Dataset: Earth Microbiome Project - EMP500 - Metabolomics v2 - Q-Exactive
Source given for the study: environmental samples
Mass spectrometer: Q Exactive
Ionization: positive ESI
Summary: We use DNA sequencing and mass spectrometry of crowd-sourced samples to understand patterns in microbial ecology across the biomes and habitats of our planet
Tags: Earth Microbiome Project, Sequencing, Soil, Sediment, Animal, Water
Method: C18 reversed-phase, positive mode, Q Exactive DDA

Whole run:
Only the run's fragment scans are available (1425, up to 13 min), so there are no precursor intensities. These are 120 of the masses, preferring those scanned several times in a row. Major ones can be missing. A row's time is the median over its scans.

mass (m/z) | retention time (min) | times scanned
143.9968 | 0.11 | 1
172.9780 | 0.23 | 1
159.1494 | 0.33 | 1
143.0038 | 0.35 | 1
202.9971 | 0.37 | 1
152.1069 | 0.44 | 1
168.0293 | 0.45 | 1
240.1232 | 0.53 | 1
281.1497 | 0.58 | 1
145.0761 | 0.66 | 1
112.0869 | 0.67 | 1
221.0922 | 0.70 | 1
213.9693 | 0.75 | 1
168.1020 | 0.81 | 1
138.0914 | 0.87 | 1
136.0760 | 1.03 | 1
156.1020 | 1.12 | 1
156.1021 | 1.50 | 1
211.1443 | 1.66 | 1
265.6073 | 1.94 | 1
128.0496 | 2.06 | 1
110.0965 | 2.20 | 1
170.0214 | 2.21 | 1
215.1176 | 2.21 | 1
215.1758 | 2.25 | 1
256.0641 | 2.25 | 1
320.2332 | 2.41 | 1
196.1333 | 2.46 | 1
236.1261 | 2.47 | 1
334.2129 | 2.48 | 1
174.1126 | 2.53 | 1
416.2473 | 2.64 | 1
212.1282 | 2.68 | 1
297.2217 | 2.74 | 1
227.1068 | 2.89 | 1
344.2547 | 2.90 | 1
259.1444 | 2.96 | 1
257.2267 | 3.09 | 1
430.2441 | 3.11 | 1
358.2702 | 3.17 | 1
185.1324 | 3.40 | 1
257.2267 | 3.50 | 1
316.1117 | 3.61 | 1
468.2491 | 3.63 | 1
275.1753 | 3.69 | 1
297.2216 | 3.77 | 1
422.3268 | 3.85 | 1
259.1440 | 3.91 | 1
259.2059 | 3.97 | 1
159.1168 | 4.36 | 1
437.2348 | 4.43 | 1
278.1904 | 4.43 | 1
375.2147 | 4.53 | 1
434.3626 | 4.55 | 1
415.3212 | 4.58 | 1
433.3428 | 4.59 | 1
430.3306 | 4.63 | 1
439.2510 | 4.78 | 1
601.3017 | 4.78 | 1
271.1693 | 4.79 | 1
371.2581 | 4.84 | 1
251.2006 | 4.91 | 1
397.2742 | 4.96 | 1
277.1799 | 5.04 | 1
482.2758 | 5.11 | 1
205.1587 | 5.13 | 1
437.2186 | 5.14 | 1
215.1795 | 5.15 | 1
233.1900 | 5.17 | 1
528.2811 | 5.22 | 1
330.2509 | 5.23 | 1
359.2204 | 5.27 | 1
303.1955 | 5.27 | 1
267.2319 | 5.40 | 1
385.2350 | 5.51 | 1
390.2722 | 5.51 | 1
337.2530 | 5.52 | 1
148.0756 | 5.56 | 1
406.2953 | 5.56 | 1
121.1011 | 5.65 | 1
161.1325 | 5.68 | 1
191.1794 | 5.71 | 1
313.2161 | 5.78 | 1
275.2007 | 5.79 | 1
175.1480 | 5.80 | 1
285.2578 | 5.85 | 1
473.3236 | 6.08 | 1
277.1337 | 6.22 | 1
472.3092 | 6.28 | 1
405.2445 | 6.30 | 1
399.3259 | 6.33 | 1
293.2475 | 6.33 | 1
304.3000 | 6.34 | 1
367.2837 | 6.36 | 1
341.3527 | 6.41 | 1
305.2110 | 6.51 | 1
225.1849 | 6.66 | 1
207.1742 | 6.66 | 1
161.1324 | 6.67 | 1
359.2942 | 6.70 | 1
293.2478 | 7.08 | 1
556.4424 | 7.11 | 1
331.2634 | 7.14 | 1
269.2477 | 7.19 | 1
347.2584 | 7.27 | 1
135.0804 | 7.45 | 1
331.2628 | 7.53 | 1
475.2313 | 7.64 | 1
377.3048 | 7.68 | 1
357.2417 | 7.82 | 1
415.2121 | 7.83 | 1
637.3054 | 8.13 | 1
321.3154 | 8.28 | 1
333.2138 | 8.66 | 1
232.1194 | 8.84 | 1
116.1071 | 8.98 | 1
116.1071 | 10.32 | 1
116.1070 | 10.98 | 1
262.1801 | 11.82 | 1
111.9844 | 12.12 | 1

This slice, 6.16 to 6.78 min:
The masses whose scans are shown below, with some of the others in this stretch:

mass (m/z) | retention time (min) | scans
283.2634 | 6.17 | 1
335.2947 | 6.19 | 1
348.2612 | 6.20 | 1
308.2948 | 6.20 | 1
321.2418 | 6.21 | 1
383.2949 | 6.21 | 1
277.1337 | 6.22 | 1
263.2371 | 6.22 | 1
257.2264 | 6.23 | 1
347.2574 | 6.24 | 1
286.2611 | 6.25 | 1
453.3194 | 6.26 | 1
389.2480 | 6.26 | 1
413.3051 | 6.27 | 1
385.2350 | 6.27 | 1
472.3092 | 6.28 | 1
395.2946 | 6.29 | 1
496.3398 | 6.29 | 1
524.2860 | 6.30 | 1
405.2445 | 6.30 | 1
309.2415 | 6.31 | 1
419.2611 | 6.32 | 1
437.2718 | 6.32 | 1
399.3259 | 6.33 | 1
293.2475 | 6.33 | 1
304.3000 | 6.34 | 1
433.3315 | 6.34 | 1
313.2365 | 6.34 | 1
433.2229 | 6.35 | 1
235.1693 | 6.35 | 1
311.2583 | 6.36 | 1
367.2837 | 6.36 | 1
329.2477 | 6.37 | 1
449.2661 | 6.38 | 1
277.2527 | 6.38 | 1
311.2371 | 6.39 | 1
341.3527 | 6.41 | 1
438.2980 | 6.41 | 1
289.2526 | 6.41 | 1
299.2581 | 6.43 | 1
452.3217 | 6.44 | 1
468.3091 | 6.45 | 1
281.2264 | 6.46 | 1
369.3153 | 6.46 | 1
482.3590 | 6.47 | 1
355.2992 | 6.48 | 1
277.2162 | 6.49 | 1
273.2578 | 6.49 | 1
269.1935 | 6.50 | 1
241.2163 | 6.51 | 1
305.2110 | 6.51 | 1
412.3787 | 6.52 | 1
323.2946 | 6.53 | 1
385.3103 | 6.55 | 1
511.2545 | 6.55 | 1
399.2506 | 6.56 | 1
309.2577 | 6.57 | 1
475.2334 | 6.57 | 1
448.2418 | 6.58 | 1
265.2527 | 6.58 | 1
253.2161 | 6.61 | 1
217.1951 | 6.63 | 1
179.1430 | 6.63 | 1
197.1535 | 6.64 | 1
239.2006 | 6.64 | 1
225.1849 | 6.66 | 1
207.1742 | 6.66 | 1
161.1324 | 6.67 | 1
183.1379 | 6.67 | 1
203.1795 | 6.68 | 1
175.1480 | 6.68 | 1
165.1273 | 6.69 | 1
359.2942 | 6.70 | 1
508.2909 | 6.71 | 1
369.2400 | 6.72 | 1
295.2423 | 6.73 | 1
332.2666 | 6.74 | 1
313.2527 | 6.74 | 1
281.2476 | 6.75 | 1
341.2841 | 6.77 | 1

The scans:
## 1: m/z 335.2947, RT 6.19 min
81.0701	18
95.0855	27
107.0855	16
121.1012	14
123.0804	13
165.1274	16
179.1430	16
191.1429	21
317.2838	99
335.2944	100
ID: Ion formula C22H39O2+; adduct and structure open. Estimated probability 0.95.
Peak formulas, by exact mass: 81.0701 C6H9+ | 95.0855 C7H11+ | 107.0855 C8H11+ | 123.0804 C8H11O+ | 165.1274 C11H17O+ | 179.1430 C12H19O+ | 191.1429 C13H19O+ | 317.2838 C22H37O+ | 335.2944 C22H39O2+ precursor

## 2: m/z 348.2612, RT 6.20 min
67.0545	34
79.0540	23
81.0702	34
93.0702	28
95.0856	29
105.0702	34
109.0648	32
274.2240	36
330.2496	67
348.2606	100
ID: Ion formula C22H35O3+; adduct and structure open. What was isolated is the M+1 isotope of that ion. Estimated probability 0.92.

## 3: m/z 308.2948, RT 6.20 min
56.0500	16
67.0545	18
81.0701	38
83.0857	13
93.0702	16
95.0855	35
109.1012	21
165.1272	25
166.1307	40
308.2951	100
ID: Ion formula probably C20H38NO+. Estimated probability 0.55.
Candidates for C20H37NO [M+H]+, with the chance of each: CC1CCC(O)C2(C)CCC3C(C)(N)CCC(CC12)C3(C)C: 0.05 | CC1CCC2CC3C(C)CCC(N)(O)C3(C)CCC1C2(C)C: 0.04 | none of these: 0.91
Peak formulas, by exact mass: 56.0500 C3H6N+ | 67.0545 C5H7+ | 81.0701 C6H9+ | 83.0857 C6H11+ | 93.0702 C7H9+ | 95.0855 C7H11+ | 109.1012 C8H13+ | 165.1272 C11H17O+ | 308.2951 C20H38NO+ precursor

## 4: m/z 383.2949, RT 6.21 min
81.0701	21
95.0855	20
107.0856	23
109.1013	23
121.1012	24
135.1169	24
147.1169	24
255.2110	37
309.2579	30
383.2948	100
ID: Ion formula C26H39O2+; adduct and structure open. Estimated probability 1.00.
Peak formulas, by exact mass: 81.0701 C6H9+ | 95.0855 C7H11+ | 107.0856 C8H11+ | 109.1013 C8H13+ | 255.2110 C19H27+ | 309.2579 C23H33+ | 383.2948 C26H39O2+ precursor

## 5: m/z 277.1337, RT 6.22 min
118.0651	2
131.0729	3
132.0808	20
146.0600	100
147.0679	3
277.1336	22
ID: Ion formula C18H17N2O+; adduct and structure open. Estimated probability 0.99.
Peak formulas, by exact mass: 132.0808 C9H10N+ | 146.0600 C9H8NO+ | 277.1336 C18H17N2O+ precursor

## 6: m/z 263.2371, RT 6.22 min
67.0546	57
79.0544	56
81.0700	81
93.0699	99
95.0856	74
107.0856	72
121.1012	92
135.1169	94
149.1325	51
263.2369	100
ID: Ion formula C18H31O+; adduct and structure open. Estimated probability 1.00.
Peak formulas, by exact mass: 67.0546 C5H7+ | 79.0544 C6H7+ | 81.0700 C6H9+ | 93.0699 C7H9+ | 95.0856 C7H11+ | 107.0856 C8H11+ | 149.1325 C11H17+ | 263.2369 C18H31O+ precursor

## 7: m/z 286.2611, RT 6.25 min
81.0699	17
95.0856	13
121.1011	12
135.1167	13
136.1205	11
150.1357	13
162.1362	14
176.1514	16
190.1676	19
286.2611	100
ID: Fragments with one fitting formula: 81.0699 C6H9+.

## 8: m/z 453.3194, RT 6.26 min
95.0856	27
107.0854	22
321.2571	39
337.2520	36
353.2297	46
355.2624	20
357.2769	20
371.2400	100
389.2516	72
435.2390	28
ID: Ion formula probably C24H46NaO6+. This scan alone may not settle the call. Estimated probability 0.77.
Candidates for C24H46O6 [M+Na]+, with the chance of each: Diglyceryl monooleate, CCCCCCCCC=CCCCCCCCC(=O)OCC(O)COCC(O)CO: 0.07 | CCCCCCCCC=CCCCCCCCC(=O)OC(O)CCOCCC(O)O: 0.03 | Sorbitan stearate, CCCCCCCCCCCCCCCCCC(=O)OCC(O)C1OCC(O)C1O: 0.03 | none of these: 0.87
Peak formulas, by exact mass: 95.0856 C7H11+ | 107.0854 C8H11+ | 353.2297 C18H34NaO5+ | 371.2400 C18H36NaO6+

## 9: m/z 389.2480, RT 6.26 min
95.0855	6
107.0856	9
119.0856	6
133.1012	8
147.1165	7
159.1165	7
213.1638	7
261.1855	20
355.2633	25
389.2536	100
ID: Fragments with one fitting formula: 159.1165 C12H15+, 119.0856 C9H11+, 107.0856 C8H11+, 95.0855 C7H11+.

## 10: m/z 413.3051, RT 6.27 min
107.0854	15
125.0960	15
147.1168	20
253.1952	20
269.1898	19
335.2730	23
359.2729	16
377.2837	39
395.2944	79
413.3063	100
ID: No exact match. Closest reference: 5beta-Bufol, CC(CCCC(C)(O)CO)C1CCC2C3C(O)CC4CC(O)CCC4(C)C3CC(O)C12C ([M+H-2H2O]+ 417.3363), shifted by -4.0313 (-H4). That gives C27H41O3+. The scaffold is a hypothesis.
Peak formulas, by exact mass: 107.0854 C8H11+ | 253.1952 C19H25+ | 269.1898 C19H25O+ | 359.2729 C27H35+ | 377.2837 C27H37O+ | 395.2944 C27H39O2+ | 413.3063 C27H41O3+ precursor

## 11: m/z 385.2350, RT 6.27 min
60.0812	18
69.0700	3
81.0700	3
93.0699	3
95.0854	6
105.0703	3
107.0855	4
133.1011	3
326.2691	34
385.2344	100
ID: Ion formula probably C22H34NaO4+. Another ion of the same compound would help confirm this.

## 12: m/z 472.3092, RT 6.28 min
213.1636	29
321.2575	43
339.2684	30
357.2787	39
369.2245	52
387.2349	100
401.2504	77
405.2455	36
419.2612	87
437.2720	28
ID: Ion formula C25H46NO5S+; adduct and structure open. Estimated probability 0.91. Class: Steroids and steroid derivatives.
Peak formulas, by exact mass: 213.1636 C16H21+ | 321.2575 C24H33+ | 339.2684 C24H35O+ | 357.2787 C24H37O2+ | 369.2245 C24H33OS+ | 387.2349 C24H35O2S+ | 401.2504 C25H37O2S+ | 405.2455 C24H37O3S+ | 419.2612 C25H39O3S+ | 437.2720 C25H41O4S+

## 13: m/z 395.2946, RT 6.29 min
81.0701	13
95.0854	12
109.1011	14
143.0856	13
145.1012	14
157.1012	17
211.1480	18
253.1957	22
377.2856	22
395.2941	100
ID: Ion formula C27H39O2+; adduct and structure open. Estimated probability 1.00.
Peak formulas, by exact mass: 81.0701 C6H9+ | 95.0854 C7H11+ | 109.1011 C8H13+ | 143.0856 C11H11+ | 157.1012 C12H13+ | 211.1480 C16H19+ | 253.1957 C19H25+ | 395.2941 C27H39O2+ precursor

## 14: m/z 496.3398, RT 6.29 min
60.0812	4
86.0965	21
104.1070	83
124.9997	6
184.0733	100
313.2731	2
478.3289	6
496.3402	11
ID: Level 3: LPC 16:0 | C24H50NO7P | [M+H]+.
Peak formulas, by exact mass: 60.0812 C3H10N+ | 86.0965 C5H12N+ | 104.1070 C5H14NO+ | 124.9997 C2H6O4P+ | 184.0733 C5H15NO4P+ | 478.3289 C24H49NO6P+ | 496.3402 C24H51NO7P+ precursor

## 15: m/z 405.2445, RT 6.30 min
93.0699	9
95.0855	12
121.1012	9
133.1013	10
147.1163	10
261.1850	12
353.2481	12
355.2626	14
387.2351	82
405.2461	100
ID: Ion C21H35F2O5+, likely [M+H]+ of C21H34F2O5; structure open. Estimated probability 0.88.
Candidates for C21H34F2O5 [M+H]+, with the chance of each: cobiprostone, CCC(C)CC(F)(F)C1(O)CCC2C(CC(=O)C2CCCCCCC(=O)O)O1: 0.46 | CCC(C)CC(F)(F)C(=O)CCC1C(O)CC(=O)C1CCCCCCC(=O)O: 0.06 | none of these: 0.48
Peak formulas, by exact mass: 93.0699 C7H9+ | 95.0855 C7H11+ | 353.2481 C21H34FO3+ | 387.2351 C21H33F2O4+ | 405.2461 C21H35F2O5+ precursor

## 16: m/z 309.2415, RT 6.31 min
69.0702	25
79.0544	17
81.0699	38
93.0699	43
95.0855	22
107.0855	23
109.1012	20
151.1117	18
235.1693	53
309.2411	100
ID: Ion formula C19H33O3+; adduct and structure open. Estimated probability 1.00.
Peak formulas, by exact mass: 69.0702 C5H9+ | 79.0544 C6H7+ | 81.0699 C6H9+ | 93.0699 C7H9+ | 95.0855 C7H11+ | 107.0855 C8H11+ | 109.1012 C8H13+ | 151.1117 C10H15O+ | 235.1693 C15H23O2+ | 309.2411 C19H33O3+ precursor

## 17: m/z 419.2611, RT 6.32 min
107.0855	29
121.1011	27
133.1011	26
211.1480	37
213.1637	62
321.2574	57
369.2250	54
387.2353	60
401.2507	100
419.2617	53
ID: Formula candidates: C25H39O3S+, score 0.90. Under C25H39O3S+: fragments: 401.2507 C25H37O2S+, 387.2353 C24H35O2S+, 369.2250 C24H33OS+, 321.2574 C24H33+, 213.1637 C16H21+, 211.1480 C16H19+, 107.0855 C8H11+. Losses from the precursor: H2O to 401.2507, CH4O to 387.2353.

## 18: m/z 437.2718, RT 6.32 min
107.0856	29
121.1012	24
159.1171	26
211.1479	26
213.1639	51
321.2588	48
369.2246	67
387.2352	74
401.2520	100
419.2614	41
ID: Ion formula probably C25H41O4S+. Estimated probability 0.53.
Peak formulas, by exact mass: 107.0856 C8H11+ | 159.1171 C12H15+ | 211.1479 C16H19+ | 213.1639 C16H21+ | 369.2246 C24H33OS+ | 387.2352 C24H35O2S+ | 401.2520 C25H37O2S+ | 419.2614 C25H39O3S+

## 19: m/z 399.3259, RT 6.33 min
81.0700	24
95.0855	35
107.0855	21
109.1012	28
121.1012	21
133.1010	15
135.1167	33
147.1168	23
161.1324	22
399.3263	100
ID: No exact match. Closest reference: ChenoDeoxyCholic acid, CC(CCC(=O)O)C1CCC2C3C(O)CC4CC(O)CCC4(C)C3CCC12C ([M+H-2H2O]+ 357.2788), shifted by +42.0470 (+C3H6). That gives C27H43O2+.
Peak formulas, by exact mass: 81.0700 C6H9+ | 95.0855 C7H11+ | 107.0855 C8H11+ | 109.1012 C8H13+ | 161.1324 C12H17+ | 399.3263 C27H43O2+ precursor

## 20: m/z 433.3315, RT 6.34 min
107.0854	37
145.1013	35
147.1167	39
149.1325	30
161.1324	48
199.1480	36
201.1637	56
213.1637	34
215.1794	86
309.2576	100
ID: Ion formula C27H45O4+; adduct and structure open. Estimated probability 0.99.
Candidates, with the chance of each: C=CCOC(=O)CCC(C)C1CCC2C3CCC4CC(O)CCC4(C)C3CC(O)C12C as [M+H]+: 0.16 | CC(CCC(=O)OCCCO)C1CCC2C3CCC4CC(O)CCC4(C)C3CC(O)C12C as [M+H-H2O]+: 0.08 | CC(CC(=O)OCCOCCO)C1CCC2C3CCC4CC(O)CCC4(C)C3CCC12C as [M+H-H2O]+ (in silico): 0.03 | none of these: 0.73
Peak formulas, by exact mass: 107.0854 C8H11+ | 149.1325 C11H17+ | 161.1324 C12H17+ | 199.1480 C15H19+ | 201.1637 C15H21+ | 213.1637 C16H21+ | 215.1794 C16H23+

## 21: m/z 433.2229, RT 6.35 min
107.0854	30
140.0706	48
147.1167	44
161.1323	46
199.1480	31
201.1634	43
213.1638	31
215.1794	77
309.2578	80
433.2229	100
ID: Fragments with one fitting formula: 161.1323 C12H17+, 140.0706 C7H10NO2+, 107.0854 C8H11+.

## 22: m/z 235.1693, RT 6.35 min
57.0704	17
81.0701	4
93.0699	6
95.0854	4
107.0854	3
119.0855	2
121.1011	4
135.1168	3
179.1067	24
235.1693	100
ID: Ion formula C15H23O2+; adduct and structure open. This scan alone may not settle the call. Estimated probability 0.98.
Peak formulas, by exact mass: 57.0704 C4H9+ | 81.0701 C6H9+ | 93.0699 C7H9+ | 95.0854 C7H11+ | 107.0854 C8H11+ | 119.0855 C9H11+ | 179.1067 C11H15O2+ | 235.1693 C15H23O2+ precursor

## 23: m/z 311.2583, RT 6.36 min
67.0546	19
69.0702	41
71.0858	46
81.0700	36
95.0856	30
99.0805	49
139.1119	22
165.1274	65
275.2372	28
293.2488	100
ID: Ion formula C19H35O3+; adduct and structure open. Estimated probability 0.99.
Peak formulas, by exact mass: 67.0546 C5H7+ | 69.0702 C5H9+ | 71.0858 C5H11+ | 81.0700 C6H9+ | 95.0856 C7H11+ | 99.0805 C6H11O+ | 139.1119 C9H15O+ | 165.1274 C11H17O+ | 275.2372 C19H31O+

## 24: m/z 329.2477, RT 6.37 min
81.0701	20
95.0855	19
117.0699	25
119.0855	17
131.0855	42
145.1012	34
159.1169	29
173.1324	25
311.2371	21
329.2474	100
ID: Likely the lipid FA 22:5;O (C22H34O3, [M+H-H2O]+). Estimated probability 0.83.
Peak formulas, by exact mass: 81.0701 C6H9+ | 95.0855 C7H11+ | 117.0699 C9H9+ | 119.0855 C9H11+ | 131.0855 C10H11+ | 159.1169 C12H15+ | 173.1324 C13H17+ | 311.2371 C22H31O+ | 329.2474 C22H33O2+ precursor

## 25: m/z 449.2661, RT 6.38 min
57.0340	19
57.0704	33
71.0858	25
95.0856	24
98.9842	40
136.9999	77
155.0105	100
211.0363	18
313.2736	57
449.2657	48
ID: Formula candidates: C22H42O7P+, score 0.30. Fragments with one fitting formula: 95.0856 C7H11+, 71.0858 C5H11+, 57.0340 C3H5O+.

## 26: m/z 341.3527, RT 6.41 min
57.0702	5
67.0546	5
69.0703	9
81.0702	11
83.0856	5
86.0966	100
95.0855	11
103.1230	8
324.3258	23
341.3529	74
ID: Ion C21H45N2O+, likely [M+H]+ of C21H44N2O; structure open. Estimated probability 0.95. Class: Fatty Acyls.
Candidates for C21H44N2O [M+H]+, with the chance of each: N-(5-aminopentyl)hexadecanamide, CCCCCCCCCCCCCCCC(=O)NCCCCCN (in silico): 0.11 | none of these: 0.89
Peak formulas, by exact mass: 57.0702 C4H9+ | 67.0546 C5H7+ | 69.0703 C5H9+ | 81.0702 C6H9+ | 83.0856 C6H11+ | 86.0966 C5H12N+ | 95.0855 C7H11+ | 103.1230 C5H15N2+ | 324.3258 C21H42NO+ | 341.3529 C21H45N2O+ precursor

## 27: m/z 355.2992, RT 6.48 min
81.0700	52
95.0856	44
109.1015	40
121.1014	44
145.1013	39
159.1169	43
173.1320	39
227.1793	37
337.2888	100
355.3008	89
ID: Ion formula C25H39O+; adduct and structure open. Estimated probability 0.99. Class: Steroids and steroid derivatives.
Candidates for C25H42O3 [M+H-2H2O]+, with the chance of each: CC(=O)CCC(C)C1CCC2C3C(O)CC4CC(O)CCC4(C)C3CCC12C: 0.08 | CC(=O)CCC(C)C1CCC2C3CCC4CC(O)CCC4(C)C3CC(O)C12C (in silico): 0.07 | CC(CO)CCC1CC2C(CC3C2CCC2C3CCC3CC(O)CCC32C)O1: 0.06 | CC(=O)CCC(C)C1CCC2C3CC(O)C4CC(O)CCC4(C)C3CCC12C: 0.03 | none of these: 0.76
Peak formulas, by exact mass: 81.0700 C6H9+ | 95.0856 C7H11+ | 109.1015 C8H13+ | 159.1169 C12H15+ | 173.1320 C13H17+ | 227.1793 C17H23+ | 337.2888 C25H37+ | 355.3008 C25H39O+ precursor

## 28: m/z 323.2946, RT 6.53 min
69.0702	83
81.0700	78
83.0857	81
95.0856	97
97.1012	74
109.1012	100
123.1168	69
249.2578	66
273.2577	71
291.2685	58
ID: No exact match. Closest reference: FA 18:1;O methyl ester ([M+H-H2O]+ 295.2632), shifted by +28.0313 (+C2H4). Ion formula C21H39O2+. Reads as C2H4 more (chain two carbons longer, or two methyls). The formula is firmer than the structure.
Peak formulas, by exact mass: 69.0702 C5H9+ | 81.0700 C6H9+ | 83.0857 C6H11+ | 95.0856 C7H11+ | 97.1012 C7H13+ | 109.1012 C8H13+ | 123.1168 C9H15+ | 249.2578 C18H33+ | 273.2577 C20H33+ | 291.2685 C20H35O+

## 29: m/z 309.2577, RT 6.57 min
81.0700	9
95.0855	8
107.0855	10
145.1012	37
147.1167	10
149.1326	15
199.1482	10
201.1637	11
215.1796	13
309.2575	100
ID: Ion formula probably C23H33+. This spectrum alone may not be enough to confirm it. Estimated probability 0.64.
Peak formulas, by exact mass: 81.0700 C6H9+ | 95.0855 C7H11+ | 107.0855 C8H11+ | 149.1326 C11H17+ | 199.1482 C15H19+ | 201.1637 C15H21+ | 215.1796 C16H23+ | 309.2575 C23H33+ precursor

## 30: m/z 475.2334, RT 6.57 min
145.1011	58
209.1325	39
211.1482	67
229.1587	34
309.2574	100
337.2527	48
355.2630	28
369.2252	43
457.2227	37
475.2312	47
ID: Precursor ion composition C26H35O8+; no structure assigned.
Peak formulas, by exact mass: 209.1325 C16H17+ | 211.1482 C16H19+ | 229.1587 C16H21O+ | 309.2574 C23H33+ | 457.2227 C26H33O7+ | 475.2312 C26H35O8+ precursor

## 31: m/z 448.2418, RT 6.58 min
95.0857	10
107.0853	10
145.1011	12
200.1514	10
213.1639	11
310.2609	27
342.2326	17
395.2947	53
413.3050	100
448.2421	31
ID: Fragments with one fitting formula: 107.0853 C8H11+, 95.0857 C7H11+.

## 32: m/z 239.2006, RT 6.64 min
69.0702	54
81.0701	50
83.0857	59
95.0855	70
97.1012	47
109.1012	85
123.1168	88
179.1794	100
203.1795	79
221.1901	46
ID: Ion formula C15H27O2+; adduct and structure open. Estimated probability 1.00.
Peak formulas, by exact mass: 69.0702 C5H9+ | 81.0701 C6H9+ | 83.0857 C6H11+ | 95.0855 C7H11+ | 97.1012 C7H13+ | 109.1012 C8H13+ | 123.1168 C9H15+ | 179.1794 C13H23+ | 203.1795 C15H23+ | 221.1901 C15H25O+

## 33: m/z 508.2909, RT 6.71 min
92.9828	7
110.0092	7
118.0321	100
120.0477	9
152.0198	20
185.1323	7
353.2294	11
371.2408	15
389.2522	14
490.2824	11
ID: Ion formula probably C27H42NO8+. Much of the strong signal is not assigned to this ion.

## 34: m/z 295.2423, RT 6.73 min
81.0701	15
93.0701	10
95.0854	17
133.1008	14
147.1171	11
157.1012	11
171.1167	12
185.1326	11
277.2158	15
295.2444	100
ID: Fragments with one fitting formula: 171.1167 C13H15+, 157.1012 C12H13+, 95.0854 C7H11+, 93.0701 C7H9+, 81.0701 C6H9+.

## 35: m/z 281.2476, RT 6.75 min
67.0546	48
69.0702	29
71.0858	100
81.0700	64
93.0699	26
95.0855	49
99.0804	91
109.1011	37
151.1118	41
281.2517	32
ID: C18H32O2, [M+H]+: FA 18:2 or an isomer (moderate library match). Alternative with the same formula: Chaulmoogric Acid.
Peak formulas, by exact mass: 67.0546 C5H7+ | 69.0702 C5H9+ | 71.0858 C5H11+ | 81.0700 C6H9+ | 93.0699 C7H9+ | 95.0855 C7H11+ | 99.0804 C6H11O+ | 109.1011 C8H13+

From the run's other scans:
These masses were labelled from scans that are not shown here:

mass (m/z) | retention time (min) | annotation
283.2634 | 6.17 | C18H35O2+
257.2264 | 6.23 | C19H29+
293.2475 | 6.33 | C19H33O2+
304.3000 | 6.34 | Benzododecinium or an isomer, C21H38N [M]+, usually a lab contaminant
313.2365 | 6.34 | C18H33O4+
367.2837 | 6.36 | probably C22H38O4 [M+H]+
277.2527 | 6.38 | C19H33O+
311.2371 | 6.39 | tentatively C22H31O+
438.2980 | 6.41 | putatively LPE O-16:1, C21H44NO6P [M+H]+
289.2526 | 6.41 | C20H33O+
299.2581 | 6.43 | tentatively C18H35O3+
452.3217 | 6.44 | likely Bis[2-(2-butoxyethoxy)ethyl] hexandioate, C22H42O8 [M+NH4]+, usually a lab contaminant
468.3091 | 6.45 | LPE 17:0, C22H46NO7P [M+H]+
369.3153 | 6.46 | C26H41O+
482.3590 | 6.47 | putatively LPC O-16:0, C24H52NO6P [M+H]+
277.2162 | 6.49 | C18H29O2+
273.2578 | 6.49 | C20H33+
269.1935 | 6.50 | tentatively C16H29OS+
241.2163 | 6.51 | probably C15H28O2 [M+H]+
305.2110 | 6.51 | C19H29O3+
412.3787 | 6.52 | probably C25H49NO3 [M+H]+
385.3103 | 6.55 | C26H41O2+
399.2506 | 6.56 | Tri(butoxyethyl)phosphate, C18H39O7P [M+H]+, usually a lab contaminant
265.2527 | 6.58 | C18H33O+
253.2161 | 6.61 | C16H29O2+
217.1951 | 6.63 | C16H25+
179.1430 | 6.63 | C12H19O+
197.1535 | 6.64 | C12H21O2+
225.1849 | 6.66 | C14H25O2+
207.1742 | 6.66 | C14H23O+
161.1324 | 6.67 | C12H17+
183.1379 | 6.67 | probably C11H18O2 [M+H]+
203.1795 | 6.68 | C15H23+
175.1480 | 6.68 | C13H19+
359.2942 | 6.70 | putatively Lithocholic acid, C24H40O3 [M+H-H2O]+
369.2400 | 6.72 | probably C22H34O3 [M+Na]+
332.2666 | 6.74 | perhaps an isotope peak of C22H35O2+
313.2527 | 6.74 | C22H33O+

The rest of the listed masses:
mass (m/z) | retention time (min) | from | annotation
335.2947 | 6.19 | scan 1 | C22H39O2+
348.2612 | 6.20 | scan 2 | perhaps an isotope peak of C22H35O3+
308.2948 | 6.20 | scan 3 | tentatively C20H38NO+
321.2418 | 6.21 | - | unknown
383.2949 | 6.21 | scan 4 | C26H39O2+
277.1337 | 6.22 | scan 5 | C18H17N2O+
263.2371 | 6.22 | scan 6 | C18H31O+
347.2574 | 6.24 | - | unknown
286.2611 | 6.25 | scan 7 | unknown
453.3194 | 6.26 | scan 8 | tentatively C24H46NaO6+
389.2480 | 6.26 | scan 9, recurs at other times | unknown (perhaps background, or a peak's tail)
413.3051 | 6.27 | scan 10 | C27H41O3+
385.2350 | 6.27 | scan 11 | tentatively C22H34NaO4+
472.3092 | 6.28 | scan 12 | C25H46NO5S+
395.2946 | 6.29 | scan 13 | C27H39O2+
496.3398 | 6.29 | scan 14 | LPC 16:0, C24H50NO7P [M+H]+
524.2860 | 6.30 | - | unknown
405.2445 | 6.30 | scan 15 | probably C21H34F2O5 [M+H]+
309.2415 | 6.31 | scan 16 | C19H33O3+
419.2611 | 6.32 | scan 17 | unknown
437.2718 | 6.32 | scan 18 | tentatively C25H41O4S+
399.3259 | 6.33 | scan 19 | C27H43O2+
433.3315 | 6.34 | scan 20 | C27H45O4+
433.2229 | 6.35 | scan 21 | unknown
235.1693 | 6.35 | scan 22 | probably C15H23O2+
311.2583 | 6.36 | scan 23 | C19H35O3+
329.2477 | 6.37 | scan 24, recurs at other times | likely FA 22:5;O, C22H34O3 [M+H-H2O]+ (perhaps background, or a peak's tail)
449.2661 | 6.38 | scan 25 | unknown
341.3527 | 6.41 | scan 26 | probably C21H44N2O [M+H]+
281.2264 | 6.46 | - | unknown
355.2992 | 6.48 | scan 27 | C25H39O+
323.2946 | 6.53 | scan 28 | C21H39O2+
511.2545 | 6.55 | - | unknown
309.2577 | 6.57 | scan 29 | tentatively C23H33+
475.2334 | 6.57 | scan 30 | C26H35O8+
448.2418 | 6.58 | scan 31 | unknown
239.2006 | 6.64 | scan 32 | C15H27O2+
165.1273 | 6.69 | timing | probably [M+H-H2O]+ of the molecule that gives 183.1379 (C11H18O2)
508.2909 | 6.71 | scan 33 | tentatively C27H42NO8+ (the spectrum may be mixed)
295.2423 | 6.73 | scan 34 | unknown
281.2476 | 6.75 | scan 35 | tentatively FA 18:2 or an isomer, C18H32O2 [M+H]+
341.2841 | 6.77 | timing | probably [M+H-2H2O]+ of the molecule that gives 359.2942 (putatively Lithocholic acid)

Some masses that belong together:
- At 6.67 min, 2 masses probably come from one molecule, C11H18O2: 183.1379 [M+H]+ and 165.1273 [M+H-H2O]+.
- At 6.70 min, 2 masses probably come from one molecule, putatively Lithocholic acid (C24H40O3): 359.2942 [M+H-H2O]+ and 341.2841 [M+H-2H2O]+.